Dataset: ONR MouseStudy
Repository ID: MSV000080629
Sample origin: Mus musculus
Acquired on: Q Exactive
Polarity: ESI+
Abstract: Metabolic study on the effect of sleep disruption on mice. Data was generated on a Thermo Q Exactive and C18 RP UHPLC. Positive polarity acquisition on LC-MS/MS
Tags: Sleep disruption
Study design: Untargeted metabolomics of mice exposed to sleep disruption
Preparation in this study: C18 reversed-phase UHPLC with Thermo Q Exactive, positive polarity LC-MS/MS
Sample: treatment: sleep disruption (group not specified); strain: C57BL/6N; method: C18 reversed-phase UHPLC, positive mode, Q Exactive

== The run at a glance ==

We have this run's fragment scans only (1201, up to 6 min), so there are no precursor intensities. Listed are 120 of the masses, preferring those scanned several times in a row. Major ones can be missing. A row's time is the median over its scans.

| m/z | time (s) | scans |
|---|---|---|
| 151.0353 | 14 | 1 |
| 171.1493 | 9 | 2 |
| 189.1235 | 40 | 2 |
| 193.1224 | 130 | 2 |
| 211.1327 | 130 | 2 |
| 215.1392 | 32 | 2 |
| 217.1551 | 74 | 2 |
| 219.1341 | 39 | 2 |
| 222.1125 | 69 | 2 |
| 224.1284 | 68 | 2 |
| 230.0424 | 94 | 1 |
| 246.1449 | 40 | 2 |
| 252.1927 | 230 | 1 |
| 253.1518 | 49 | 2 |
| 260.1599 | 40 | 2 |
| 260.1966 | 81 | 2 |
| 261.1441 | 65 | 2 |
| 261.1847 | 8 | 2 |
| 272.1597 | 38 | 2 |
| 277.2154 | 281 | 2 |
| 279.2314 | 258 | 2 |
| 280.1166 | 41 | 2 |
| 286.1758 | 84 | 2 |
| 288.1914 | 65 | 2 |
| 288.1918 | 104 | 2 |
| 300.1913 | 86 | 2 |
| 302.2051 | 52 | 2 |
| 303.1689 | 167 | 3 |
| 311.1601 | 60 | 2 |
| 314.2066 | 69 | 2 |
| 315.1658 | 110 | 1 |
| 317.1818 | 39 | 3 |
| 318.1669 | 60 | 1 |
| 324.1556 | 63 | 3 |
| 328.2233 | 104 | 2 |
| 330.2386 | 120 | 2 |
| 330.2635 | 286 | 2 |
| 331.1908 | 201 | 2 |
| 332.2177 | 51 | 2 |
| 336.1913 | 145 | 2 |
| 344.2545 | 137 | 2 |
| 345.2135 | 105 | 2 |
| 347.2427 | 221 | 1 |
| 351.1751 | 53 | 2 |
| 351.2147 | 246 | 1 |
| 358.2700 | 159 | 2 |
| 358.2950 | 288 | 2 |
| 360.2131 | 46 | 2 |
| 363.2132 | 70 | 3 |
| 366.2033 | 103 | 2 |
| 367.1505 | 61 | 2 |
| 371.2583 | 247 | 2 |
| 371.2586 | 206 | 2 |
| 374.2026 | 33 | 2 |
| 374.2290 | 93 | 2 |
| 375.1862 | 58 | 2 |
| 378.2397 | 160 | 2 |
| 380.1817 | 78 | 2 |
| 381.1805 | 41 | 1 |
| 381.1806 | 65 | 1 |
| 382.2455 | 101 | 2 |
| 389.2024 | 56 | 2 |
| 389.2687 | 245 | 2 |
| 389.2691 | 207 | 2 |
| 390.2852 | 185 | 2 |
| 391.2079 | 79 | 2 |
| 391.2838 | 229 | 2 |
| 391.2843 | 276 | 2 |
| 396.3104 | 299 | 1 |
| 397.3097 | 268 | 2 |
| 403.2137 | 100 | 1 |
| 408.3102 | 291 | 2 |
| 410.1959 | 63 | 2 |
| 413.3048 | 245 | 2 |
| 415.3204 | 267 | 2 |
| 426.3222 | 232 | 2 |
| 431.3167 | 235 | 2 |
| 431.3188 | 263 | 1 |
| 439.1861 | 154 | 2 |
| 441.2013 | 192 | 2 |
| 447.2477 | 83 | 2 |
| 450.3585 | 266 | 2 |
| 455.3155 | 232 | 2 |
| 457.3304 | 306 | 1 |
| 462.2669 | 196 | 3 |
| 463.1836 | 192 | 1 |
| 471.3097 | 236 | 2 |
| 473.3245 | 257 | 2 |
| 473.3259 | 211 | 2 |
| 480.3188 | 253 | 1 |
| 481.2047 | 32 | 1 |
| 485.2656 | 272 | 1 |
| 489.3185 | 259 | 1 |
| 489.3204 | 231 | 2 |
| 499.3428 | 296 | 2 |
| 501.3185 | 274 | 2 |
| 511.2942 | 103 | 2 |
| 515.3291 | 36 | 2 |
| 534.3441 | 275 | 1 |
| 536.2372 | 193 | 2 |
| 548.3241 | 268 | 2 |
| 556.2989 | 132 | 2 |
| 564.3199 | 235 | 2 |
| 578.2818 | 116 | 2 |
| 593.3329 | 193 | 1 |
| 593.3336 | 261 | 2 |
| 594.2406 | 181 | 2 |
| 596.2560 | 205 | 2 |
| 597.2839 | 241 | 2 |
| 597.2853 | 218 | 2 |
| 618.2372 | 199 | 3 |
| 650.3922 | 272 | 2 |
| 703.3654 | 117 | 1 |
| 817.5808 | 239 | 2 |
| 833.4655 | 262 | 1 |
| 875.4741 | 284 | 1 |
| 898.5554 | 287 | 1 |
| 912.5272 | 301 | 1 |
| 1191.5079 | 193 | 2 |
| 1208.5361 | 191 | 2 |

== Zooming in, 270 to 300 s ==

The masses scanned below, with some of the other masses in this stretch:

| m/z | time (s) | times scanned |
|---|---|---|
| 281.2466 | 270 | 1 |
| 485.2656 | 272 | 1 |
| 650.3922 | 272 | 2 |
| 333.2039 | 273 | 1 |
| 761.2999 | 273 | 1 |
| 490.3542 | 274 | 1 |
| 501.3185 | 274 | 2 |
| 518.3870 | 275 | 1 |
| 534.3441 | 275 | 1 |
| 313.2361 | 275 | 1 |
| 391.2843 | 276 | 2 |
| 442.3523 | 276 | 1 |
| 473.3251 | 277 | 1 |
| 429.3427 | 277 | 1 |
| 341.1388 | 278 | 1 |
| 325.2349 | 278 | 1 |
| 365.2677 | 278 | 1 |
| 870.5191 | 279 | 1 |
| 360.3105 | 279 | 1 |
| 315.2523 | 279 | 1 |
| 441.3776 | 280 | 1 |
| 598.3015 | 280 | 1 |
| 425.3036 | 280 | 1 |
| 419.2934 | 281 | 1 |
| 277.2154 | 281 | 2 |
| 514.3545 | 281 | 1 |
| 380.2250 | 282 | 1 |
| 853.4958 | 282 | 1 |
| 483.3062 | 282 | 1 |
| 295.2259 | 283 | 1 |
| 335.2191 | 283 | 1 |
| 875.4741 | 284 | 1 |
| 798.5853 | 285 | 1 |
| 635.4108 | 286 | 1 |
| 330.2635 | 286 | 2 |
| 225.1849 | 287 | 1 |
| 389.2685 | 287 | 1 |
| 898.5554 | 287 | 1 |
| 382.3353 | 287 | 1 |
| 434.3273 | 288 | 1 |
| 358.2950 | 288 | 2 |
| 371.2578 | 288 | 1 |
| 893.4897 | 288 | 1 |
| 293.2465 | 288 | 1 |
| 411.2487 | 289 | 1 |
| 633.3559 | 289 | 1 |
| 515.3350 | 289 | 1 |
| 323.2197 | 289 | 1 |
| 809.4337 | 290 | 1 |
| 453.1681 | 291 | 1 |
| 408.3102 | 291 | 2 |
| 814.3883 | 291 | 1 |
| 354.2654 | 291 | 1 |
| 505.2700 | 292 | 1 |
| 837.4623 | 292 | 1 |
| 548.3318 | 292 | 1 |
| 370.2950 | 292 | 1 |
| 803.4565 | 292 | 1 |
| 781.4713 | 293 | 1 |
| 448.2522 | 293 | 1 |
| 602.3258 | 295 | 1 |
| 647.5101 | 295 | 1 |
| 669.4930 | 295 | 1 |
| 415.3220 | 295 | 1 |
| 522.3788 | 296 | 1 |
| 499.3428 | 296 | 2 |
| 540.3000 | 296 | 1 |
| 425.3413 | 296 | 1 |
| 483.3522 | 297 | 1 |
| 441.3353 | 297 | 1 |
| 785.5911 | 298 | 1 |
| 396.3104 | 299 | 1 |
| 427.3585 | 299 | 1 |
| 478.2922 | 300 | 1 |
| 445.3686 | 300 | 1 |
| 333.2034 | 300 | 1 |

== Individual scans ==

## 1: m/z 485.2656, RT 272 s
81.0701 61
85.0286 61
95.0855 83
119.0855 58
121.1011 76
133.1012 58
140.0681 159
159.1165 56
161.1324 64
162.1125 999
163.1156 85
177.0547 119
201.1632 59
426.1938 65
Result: Best ion formula, uncertain: C27H42KO5+. Another ion of the same compound would help confirm this. Some main peaks are unassigned, so the spectrum may be mixed.

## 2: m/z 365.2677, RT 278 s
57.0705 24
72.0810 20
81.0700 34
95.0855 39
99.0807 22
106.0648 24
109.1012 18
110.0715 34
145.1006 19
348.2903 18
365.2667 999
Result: Best ion formula, uncertain: C22H37O4+. This spectrum alone may not be enough to confirm it.
Annotated peaks: 57.0705: C4H9+; 81.0700: C6H9+; 95.0855: C7H11+; 99.0807: C6H11O+; 109.1012: C8H13+; 145.1006: C11H13+; 365.2667: C22H37O4+ (precursor)

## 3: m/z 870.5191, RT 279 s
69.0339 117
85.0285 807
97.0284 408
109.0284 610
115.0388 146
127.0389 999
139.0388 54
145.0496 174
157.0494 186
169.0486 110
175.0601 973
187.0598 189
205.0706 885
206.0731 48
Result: C45H76NO15+; most likely C45H72O15 as [M+NH4]+. No structure assigned. Likely class: Prenol lipids.
Annotated peaks: 69.0339: C4H5O+; 85.0285: C4H5O2+; 97.0284: C5H5O2+; 109.0284: C6H5O2+; 115.0388: C5H7O3+; 127.0389: C6H7O3+; 139.0388: C7H7O3+; 145.0496: C6H9O4+; 157.0494: C7H9O4+; 169.0486: C8H9O4+; 175.0601: C7H11O5+; 187.0598: C8H11O5+; 205.0706: C8H13O6+

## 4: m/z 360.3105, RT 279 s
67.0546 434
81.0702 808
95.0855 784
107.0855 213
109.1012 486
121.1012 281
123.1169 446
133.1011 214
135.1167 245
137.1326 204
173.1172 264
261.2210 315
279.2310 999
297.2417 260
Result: C20H42NO4+; most likely C20H38O4 as [M+NH4]+. No structure assigned.
Annotated peaks: 67.0546: C5H7+; 81.0702: C6H9+; 95.0855: C7H11+; 107.0855: C8H11+; 109.1012: C8H13+; 121.1012: C9H13+; 123.1169: C9H15+; 133.1011: C10H13+; 135.1167: C10H15+; 137.1326: C10H17+; 173.1172: C9H17O3+; 261.2210: C18H29O+; 279.2310: C18H31O2+; 297.2417: C18H33O3+

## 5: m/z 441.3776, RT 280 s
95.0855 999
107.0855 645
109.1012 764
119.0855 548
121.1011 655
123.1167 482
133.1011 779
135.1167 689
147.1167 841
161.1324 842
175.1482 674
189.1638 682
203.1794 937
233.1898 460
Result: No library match. Formula candidates: C24H49N4O3+ 0.64. If right, neutral C24H48N4O3, [M+H]+. If C24H49N4O3+: peaks explained: 233.1898 C16H25O+, 203.1794 C15H23+, 189.1638 C14H21+, 175.1482 C13H19+, 161.1324 C12H17+, 147.1167 C11H15+, 135.1167 C10H15+, 133.1011 C10H13+, 123.1167 C9H15+, 121.1011 C9H13+, 119.0855 C9H11+, 109.1012 C8H13+, 107.0855 C8H11+, 95.0855 C7H11+.

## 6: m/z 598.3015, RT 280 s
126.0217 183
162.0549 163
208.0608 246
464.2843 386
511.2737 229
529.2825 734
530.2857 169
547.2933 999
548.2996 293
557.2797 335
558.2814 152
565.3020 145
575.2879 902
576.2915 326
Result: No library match. No formula scored well.

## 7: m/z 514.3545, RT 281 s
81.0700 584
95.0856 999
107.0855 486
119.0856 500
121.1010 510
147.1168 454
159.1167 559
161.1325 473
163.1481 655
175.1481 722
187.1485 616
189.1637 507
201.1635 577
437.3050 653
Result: Best ion formula, uncertain: C31H48NO5+. This scan alone may not settle the call.
Annotated peaks: 81.0700: C6H9+; 95.0856: C7H11+; 107.0855: C8H11+; 119.0856: C9H11+; 121.1010: C9H13+; 147.1168: C11H15+; 159.1167: C12H15+; 161.1325: C12H17+; 163.1481: C12H19+; 175.1481: C13H19+; 187.1485: C14H19+; 189.1637: C14H21+; 201.1635: C15H21+; 437.3050: C29H41O3+

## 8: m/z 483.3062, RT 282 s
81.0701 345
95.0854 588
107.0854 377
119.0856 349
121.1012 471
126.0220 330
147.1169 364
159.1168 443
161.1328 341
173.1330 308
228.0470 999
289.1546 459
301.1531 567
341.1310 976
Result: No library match. No formula scored well. Low-mass fragments fit 173.1330 C13H17+, 161.1328 C12H17+, 159.1168 C12H15+, 147.1169 C11H15+, 121.1012 C9H13+, 119.0856 C9H11+, 107.0854 C8H11+, 95.0854 C7H11+, 81.0701 C6H9+.

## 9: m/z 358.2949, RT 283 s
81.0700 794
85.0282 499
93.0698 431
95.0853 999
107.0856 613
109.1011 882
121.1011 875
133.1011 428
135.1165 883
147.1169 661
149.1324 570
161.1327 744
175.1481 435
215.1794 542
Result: The ion is C20H40NO4+. This scan alone may not settle the call.
Annotated peaks: 81.0700: C6H9+; 85.0282: C4H5O2+; 93.0698: C7H9+; 95.0853: C7H11+; 107.0856: C8H11+; 109.1011: C8H13+; 121.1011: C9H13+; 133.1011: C10H13+; 135.1165: C10H15+; 147.1169: C11H15+; 149.1324: C11H17+; 161.1327: C12H17+; 175.1481: C13H19+

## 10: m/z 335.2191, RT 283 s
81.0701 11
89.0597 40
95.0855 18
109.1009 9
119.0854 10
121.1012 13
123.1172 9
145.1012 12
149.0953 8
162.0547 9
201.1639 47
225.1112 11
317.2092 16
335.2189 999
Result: Best ion formula, uncertain: C18H32NaO4+.
Annotated peaks: 81.0701: C6H9+; 95.0855: C7H11+; 109.1009: C8H13+; 119.0854: C9H11+; 121.1012: C9H13+; 123.1172: C9H15+; 145.1012: C11H13+; 149.0953: C10H13O+; 201.1639: C15H21+; 317.2092: C18H30NaO3+; 335.2189: C18H32NaO4+ (precursor)

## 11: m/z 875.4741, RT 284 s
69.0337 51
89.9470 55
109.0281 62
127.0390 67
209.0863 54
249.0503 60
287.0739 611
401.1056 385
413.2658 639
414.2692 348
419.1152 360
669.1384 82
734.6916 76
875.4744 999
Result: Best ion formula, uncertain: C45H72NaO15+.
Annotated peaks: 69.0337: C4H5O+; 109.0281: C6H5O2+; 127.0390: C6H7O3+; 287.0739: C10H16NaO8+; 413.2658: C24H38NaO4+; 419.1152: C15H24NaO12+; 875.4744: C45H72NaO15+ (precursor)

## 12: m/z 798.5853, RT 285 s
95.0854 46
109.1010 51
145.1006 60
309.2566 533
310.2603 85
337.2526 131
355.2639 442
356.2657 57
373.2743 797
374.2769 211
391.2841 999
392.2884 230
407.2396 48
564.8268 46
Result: Tentatively 12-Ketolithocholic acid, CC(CCC(=O)O)C1CCC2C3CCC4CC(O)CCC4(C)C3CC(=O)C12C or a related isomer (C24H38O4, [2M+NH4]+). Another ion of the same compound would help confirm this.
Annotated peaks: 95.0854: C7H11+; 109.1010: C8H13+; 145.1006: C11H13+; 309.2566: C23H33+; 337.2526: C24H33O+; 355.2639: C24H35O2+; 373.2743: C24H37O3+; 391.2841: C24H39O4+

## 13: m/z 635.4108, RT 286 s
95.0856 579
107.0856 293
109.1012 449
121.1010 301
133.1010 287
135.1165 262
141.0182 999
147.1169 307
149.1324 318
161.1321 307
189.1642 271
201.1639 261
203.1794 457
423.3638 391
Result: C36H59O9+; most likely C36H58O9 as [M+H]+. No structure assigned.
Structure candidates for C36H58O9 [M+H]+, most likely first: soyasapogenol B 3-O-beta-glucuronide, CC1(C)CC(O)C2(C)CCC3(C)C(=CCC4C5(C)CCC(OC6OC(C(=O)O)C(O)C(O)C6O)C(C)(CO)C5CCC43C)C2C1 17%; not listed 83%
Annotated peaks: 95.0856: C7H11+; 107.0856: C8H11+; 109.1012: C8H13+; 121.1010: C9H13+; 133.1010: C10H13+; 135.1165: C10H15+; 141.0182: C6H5O4+; 147.1169: C11H15+; 149.1324: C11H17+; 161.1321: C12H17+; 189.1642: C14H21+; 201.1639: C15H21+; 203.1794: C15H23+; 423.3638: C30H47O+

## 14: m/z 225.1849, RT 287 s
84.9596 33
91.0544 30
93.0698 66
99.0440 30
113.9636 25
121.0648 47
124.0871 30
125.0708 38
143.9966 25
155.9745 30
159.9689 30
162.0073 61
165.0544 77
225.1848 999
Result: C14H25O2+; most likely C14H24O2 as [M+H]+. No structure assigned.

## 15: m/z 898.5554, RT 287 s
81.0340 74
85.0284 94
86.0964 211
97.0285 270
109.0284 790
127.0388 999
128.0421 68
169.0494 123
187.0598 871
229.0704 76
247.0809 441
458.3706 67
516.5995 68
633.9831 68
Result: Best ion formula, uncertain: C47H80NO15+.
Annotated peaks: 81.0340: C5H5O+; 85.0284: C4H5O2+; 97.0285: C5H5O2+; 109.0284: C6H5O2+; 127.0388: C6H7O3+; 169.0494: C8H9O4+; 187.0598: C8H11O5+; 229.0704: C10H13O6+; 247.0809: C10H15O7+

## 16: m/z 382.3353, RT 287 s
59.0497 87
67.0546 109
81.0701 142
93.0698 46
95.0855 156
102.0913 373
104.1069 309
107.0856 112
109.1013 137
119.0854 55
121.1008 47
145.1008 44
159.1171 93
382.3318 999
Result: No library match. No formula scored well. Low-mass fragments fit 159.1171 C12H15+, 145.1008 C11H13+, 121.1008 C9H13+, 119.0854 C9H11+, 109.1013 C8H13+, 107.0856 C8H11+, 104.1069 C5H14NO+, 95.0855 C7H11+, 93.0698 C7H9+, 81.0701 C6H9+, 67.0546 C5H7+, 59.0497 C3H7O+. Possible markers: 104.1069 (choline).

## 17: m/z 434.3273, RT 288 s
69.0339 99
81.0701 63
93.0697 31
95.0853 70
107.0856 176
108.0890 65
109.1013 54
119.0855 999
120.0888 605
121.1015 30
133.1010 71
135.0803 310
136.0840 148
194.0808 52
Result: The ion is C26H44NO4+. This scan alone may not settle the call.
Annotated peaks: 69.0339: C4H5O+; 81.0701: C6H9+; 95.0853: C7H11+; 107.0856: C8H11+; 109.1013: C8H13+; 119.0855: C9H11+; 133.1010: C10H13+; 135.0803: C9H11O+; 194.0808: C10H12NO3+

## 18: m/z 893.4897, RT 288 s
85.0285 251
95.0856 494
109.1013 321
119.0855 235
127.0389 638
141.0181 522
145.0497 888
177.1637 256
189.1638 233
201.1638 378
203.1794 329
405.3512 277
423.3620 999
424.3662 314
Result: Best ion formula, uncertain: C47H73O16+.
Annotated peaks: 85.0285: C4H5O2+; 95.0856: C7H11+; 109.1013: C8H13+; 119.0855: C9H11+; 127.0389: C6H7O3+; 141.0181: C6H5O4+; 145.0497: C6H9O4+; 177.1637: C13H21+; 189.1638: C14H21+; 201.1638: C15H21+; 203.1794: C15H23+; 405.3512: C30H45+; 423.3620: C30H47O+

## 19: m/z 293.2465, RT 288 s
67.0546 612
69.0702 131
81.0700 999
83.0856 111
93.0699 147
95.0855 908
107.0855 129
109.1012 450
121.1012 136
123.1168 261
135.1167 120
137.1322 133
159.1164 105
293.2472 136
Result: Tentatively the lipid FA 18:3 methyl ester (C19H32O2, [M+H]+).
Annotated peaks: 67.0546: C5H7+; 69.0702: C5H9+; 81.0700: C6H9+; 83.0856: C6H11+; 93.0699: C7H9+; 95.0855: C7H11+; 107.0855: C8H11+; 109.1012: C8H13+; 121.1012: C9H13+; 123.1168: C9H15+; 135.1167: C10H15+; 137.1322: C10H17+; 159.1164: C12H15+; 293.2472: C19H33O2+ (precursor)

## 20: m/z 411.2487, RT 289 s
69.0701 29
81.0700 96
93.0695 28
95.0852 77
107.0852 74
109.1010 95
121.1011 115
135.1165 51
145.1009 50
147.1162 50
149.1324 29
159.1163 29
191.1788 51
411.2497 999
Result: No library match. Formula candidates: C21H35N2O6+ 0.40. Low-mass fragments fit 159.1163 C12H15+, 149.1324 C11H17+, 147.1162 C11H15+, 145.1009 C11H13+, 135.1165 C10H15+, 121.1011 C9H13+, 109.1010 C8H13+, 107.0852 C8H11+, 95.0852 C7H11+, 93.0695 C7H9+, 81.0700 C6H9+, 69.0701 C5H9+.

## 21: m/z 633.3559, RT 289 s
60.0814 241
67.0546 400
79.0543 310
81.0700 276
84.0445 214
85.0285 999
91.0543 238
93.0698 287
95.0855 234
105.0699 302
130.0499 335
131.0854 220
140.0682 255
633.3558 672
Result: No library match. No formula scored well. Low-mass fragments fit 131.0854 C10H11+, 130.0499 C5H8NO3+, 105.0699 C8H9+, 95.0855 C7H11+, 93.0698 C7H9+, 91.0543 C7H7+, 85.0285 C4H5O2+, 84.0445 C4H6NO+, 81.0700 C6H9+, 79.0543 C6H7+, 67.0546 C5H7+, 60.0814 C3H10N+. Possible markers: 91.0543 (benzyl or tropylium), 85.0285 (the acylcarnitine marker), 84.0445 (glutamate or glutamine fragment).

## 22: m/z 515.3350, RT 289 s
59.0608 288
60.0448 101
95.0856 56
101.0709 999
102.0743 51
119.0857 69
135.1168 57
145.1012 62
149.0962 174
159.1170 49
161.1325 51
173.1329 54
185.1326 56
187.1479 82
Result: The ion is C31H47O6+. This scan alone may not settle the call. Some main peaks are unassigned, so the spectrum may be mixed.

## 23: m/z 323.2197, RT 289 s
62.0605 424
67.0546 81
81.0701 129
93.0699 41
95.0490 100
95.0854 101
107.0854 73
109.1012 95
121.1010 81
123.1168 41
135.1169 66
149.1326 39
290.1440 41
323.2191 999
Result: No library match. No formula scored well. Low-mass fragments fit 123.1168 C9H15+, 121.1010 C9H13+, 109.1012 C8H13+, 107.0854 C8H11+, 95.0854 C7H11+, 93.0699 C7H9+, 81.0701 C6H9+, 67.0546 C5H7+, 62.0605 C2H8NO+.

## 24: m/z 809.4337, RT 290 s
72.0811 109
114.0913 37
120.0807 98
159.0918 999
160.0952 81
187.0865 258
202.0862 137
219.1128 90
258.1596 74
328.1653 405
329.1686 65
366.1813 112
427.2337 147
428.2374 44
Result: Best ion formula, uncertain: C44H57N8O7+.
Annotated peaks: 72.0811: C4H10N+; 120.0807: C8H10N+; 159.0918: C10H11N2+; 187.0865: C11H11N2O+; 202.0862: C12H12NO2+; 219.1128: C12H15N2O2+; 258.1596: C15H20N3O+; 328.1653: C18H22N3O3+; 366.1813: C21H24N3O3+

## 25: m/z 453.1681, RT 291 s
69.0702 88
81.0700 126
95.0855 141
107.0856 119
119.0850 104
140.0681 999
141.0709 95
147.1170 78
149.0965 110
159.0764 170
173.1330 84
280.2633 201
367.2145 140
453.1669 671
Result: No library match. No formula scored well. Low-mass fragments fit 173.1330 C13H17+, 159.0764 C6H11N2O3+, 149.0965 C10H13O+, 147.1170 C11H15+, 119.0850 C9H11+, 107.0856 C8H11+, 95.0855 C7H11+, 81.0700 C6H9+, 69.0702 C5H9+.

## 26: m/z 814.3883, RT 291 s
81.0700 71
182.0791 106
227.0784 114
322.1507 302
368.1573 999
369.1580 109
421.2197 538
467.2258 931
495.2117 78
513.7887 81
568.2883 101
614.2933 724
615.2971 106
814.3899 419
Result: C44H53N7NaO7+; most likely C44H53N7O7 as [M+Na]+. No structure assigned.
Annotated peaks: 81.0700: C6H9+; 814.3899: C44H53N7NaO7+ (precursor)

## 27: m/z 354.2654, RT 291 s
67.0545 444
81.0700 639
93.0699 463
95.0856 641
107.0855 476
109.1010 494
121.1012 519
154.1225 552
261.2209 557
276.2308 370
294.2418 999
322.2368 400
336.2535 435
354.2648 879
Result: C20H36NO4+; most likely C20H35NO4 as [M+H]+. No structure assigned.
Annotated peaks: 67.0545: C5H7+; 81.0700: C6H9+; 93.0699: C7H9+; 95.0856: C7H11+; 107.0855: C8H11+; 109.1010: C8H13+; 121.1012: C9H13+; 154.1225: C9H16NO+; 261.2209: C18H29O+; 276.2308: C18H30NO+; 294.2418: C18H32NO2+; 322.2368: C19H32NO3+; 336.2535: C20H34NO3+; 354.2648: C20H36NO4+ (precursor)

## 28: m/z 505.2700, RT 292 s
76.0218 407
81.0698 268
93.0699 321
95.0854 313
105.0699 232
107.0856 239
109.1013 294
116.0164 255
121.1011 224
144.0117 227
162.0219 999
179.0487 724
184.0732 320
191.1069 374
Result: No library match. No formula scored well. Low-mass fragments fit 121.1011 C9H13+, 109.1013 C8H13+, 107.0856 C8H11+, 105.0699 C8H9+, 95.0854 C7H11+, 93.0699 C7H9+, 81.0698 C6H9+.

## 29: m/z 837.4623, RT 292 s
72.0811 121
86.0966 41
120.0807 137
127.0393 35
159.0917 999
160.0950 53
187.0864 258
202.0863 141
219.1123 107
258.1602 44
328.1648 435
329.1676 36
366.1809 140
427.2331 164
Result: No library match. No formula scored well. Low-mass fragments fit 159.0917 C10H11N2+, 120.0807 C8H10N+, 72.0811 C4H10N+. Possible markers: 159.0917 (tryptophan immonium).

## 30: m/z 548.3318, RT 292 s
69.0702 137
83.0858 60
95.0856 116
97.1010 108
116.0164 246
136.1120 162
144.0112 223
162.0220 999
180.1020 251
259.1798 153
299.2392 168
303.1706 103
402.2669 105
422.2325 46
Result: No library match. No formula scored well. Low-mass fragments fit 136.1120 C9H14N+, 97.1010 C7H13+, 95.0856 C7H11+, 83.0858 C6H11+, 69.0702 C5H9+.

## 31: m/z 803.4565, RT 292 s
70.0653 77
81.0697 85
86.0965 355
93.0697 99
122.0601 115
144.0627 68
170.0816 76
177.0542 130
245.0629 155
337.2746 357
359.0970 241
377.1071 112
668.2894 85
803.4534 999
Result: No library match. No formula scored well. Low-mass fragments fit 170.0816 C8H12NO3+, 93.0697 C7H9+, 86.0965 C5H12N+, 81.0697 C6H9+, 70.0653 C4H8N+. Possible markers: 86.0965 (leucine or isoleucine immonium), 70.0653 (proline immonium).

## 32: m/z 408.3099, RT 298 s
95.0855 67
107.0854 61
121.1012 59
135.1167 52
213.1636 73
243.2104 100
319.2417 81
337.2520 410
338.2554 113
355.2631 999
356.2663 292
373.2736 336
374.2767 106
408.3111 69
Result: Tentatively 7alpha-hydroxy-3-oxo-5beta-cholan-24-oate, CC(CCC(=O)O)C1CCC2C3C(O)CC4CC(=O)CCC4(C)C3CCC12C or a related isomer (C24H38O4, [M+NH4]+). Likely class: Steroids and steroid derivatives.
Annotated peaks: 95.0855: C7H11+; 107.0854: C8H11+; 121.1012: C9H13+; 135.1167: C10H15+; 213.1636: C16H21+; 243.2104: C18H27+; 319.2417: C24H31+; 337.2520: C24H33O+; 355.2631: C24H35O2+; 373.2736: C24H37O3+; 408.3111: C24H42NO4+ (precursor)

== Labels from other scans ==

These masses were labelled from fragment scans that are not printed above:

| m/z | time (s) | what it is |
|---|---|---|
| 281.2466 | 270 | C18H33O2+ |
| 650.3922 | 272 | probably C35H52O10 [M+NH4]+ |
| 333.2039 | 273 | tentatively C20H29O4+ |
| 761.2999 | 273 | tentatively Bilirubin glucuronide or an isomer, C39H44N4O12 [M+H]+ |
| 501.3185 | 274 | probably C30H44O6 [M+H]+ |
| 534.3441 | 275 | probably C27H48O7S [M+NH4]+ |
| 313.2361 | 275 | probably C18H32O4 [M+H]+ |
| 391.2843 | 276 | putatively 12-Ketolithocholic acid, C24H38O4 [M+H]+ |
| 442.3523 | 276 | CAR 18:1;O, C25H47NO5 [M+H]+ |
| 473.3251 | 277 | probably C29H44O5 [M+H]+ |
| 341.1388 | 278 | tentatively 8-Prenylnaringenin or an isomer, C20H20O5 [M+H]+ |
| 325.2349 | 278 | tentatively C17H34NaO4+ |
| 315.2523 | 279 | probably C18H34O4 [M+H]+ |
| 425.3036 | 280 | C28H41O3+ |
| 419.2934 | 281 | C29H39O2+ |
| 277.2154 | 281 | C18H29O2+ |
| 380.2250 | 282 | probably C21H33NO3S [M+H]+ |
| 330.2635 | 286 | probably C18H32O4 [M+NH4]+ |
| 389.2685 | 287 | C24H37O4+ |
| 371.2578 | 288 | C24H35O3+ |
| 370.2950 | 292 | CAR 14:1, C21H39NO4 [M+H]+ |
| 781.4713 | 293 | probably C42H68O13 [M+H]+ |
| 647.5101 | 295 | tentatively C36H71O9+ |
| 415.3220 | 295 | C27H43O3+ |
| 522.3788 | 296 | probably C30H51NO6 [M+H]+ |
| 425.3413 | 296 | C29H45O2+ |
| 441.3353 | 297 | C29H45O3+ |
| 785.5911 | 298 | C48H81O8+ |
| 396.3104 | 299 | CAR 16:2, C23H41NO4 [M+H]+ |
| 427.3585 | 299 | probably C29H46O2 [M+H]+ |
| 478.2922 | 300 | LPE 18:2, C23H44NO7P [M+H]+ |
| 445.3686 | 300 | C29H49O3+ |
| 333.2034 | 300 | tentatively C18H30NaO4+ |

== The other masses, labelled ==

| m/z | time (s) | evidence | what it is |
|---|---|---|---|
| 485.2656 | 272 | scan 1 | tentatively C27H42KO5+ (the spectrum may be mixed) |
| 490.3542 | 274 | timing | probably [M+NH4]+ of the molecule that gives 473.3251 (C29H44O5) |
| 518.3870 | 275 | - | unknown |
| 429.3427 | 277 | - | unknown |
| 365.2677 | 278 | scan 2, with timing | tentatively C22H37O4+, though it may just be [M+Na]+ of the molecule that gives 360.3105 (C20H38O4) |
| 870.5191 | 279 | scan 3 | probably C45H72O15 [M+NH4]+ |
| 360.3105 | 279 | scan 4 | probably C20H38O4 [M+NH4]+ |
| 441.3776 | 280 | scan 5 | unknown |
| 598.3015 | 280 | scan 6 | unknown |
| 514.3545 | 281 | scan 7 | tentatively C31H48NO5+ |
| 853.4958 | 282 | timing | probably [M+H]+ of the molecule that gives 870.5191 (C45H72O15) |
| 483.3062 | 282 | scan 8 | unknown |
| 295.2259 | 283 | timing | probably [M+H-H2O]+ of the molecule that gives 330.2635 (C18H32O4) |
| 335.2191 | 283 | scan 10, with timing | probably [M+Na]+ of the molecule that gives 330.2635 (C18H32O4) |
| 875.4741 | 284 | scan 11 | tentatively C45H72NaO15+ |
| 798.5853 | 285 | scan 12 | tentatively 12-Ketolithocholic acid or an isomer, C24H38O4 [2M+NH4]+ |
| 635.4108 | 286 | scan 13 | probably C36H58O9 [M+H]+ |
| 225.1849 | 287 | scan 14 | probably C14H24O2 [M+H]+ |
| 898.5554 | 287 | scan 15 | tentatively C47H80NO15+ |
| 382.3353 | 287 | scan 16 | unknown |
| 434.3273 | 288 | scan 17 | probably C26H44NO4+ |
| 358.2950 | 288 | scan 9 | probably C20H40NO4+ |
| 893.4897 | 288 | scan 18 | tentatively C47H73O16+ |
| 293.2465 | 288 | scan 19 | tentatively FA 18:3 methyl ester, C19H32O2 [M+H]+ |
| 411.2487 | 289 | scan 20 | unknown |
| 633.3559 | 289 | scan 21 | unknown |
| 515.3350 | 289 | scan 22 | probably C31H47O6+ (the spectrum may be mixed) |
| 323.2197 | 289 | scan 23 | unknown |
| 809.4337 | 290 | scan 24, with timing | probably [M+NH4]+ of the molecule that gives 814.3883 (C44H53N7O7) |
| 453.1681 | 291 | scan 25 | unknown |
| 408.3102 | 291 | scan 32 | tentatively 7alpha-hydroxy-3-oxo-5beta-cholan-24-oate or an isomer, C24H38O4 [M+NH4]+ |
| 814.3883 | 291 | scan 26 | probably C44H53N7O7 [M+Na]+ |
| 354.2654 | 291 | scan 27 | probably C20H35NO4 [M+H]+ |
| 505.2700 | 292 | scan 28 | unknown |
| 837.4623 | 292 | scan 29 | unknown |
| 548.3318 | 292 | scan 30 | unknown |
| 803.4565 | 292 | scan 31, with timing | probably [M+Na]+ of the molecule that gives 781.4713 (C42H68O13) |
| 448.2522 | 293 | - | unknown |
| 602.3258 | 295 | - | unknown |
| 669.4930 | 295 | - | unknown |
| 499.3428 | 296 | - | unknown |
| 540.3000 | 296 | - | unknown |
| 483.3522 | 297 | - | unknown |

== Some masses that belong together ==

- At 277 s, 2 masses probably come from one molecule, C29H44O5: 473.3251 [M+H]+ and 490.3542 [M+NH4]+.
- At 279 s, 2 masses probably come from one molecule, C45H72O15: 870.5191 [M+NH4]+ and 853.4958 [M+H]+.
- At 286 s, 3 masses probably come from one molecule, C18H32O4: 330.2635 [M+NH4]+, 335.2191 [M+Na]+ and 295.2259 [M+H-H2O]+.
- At 291 s, 2 masses probably come from one molecule, C44H53N7O7: 814.3883 [M+Na]+ and 809.4337 [M+NH4]+.
- At 293 s, 2 masses probably come from one molecule, C42H68O13: 781.4713 [M+H]+ and 803.4565 [M+Na]+.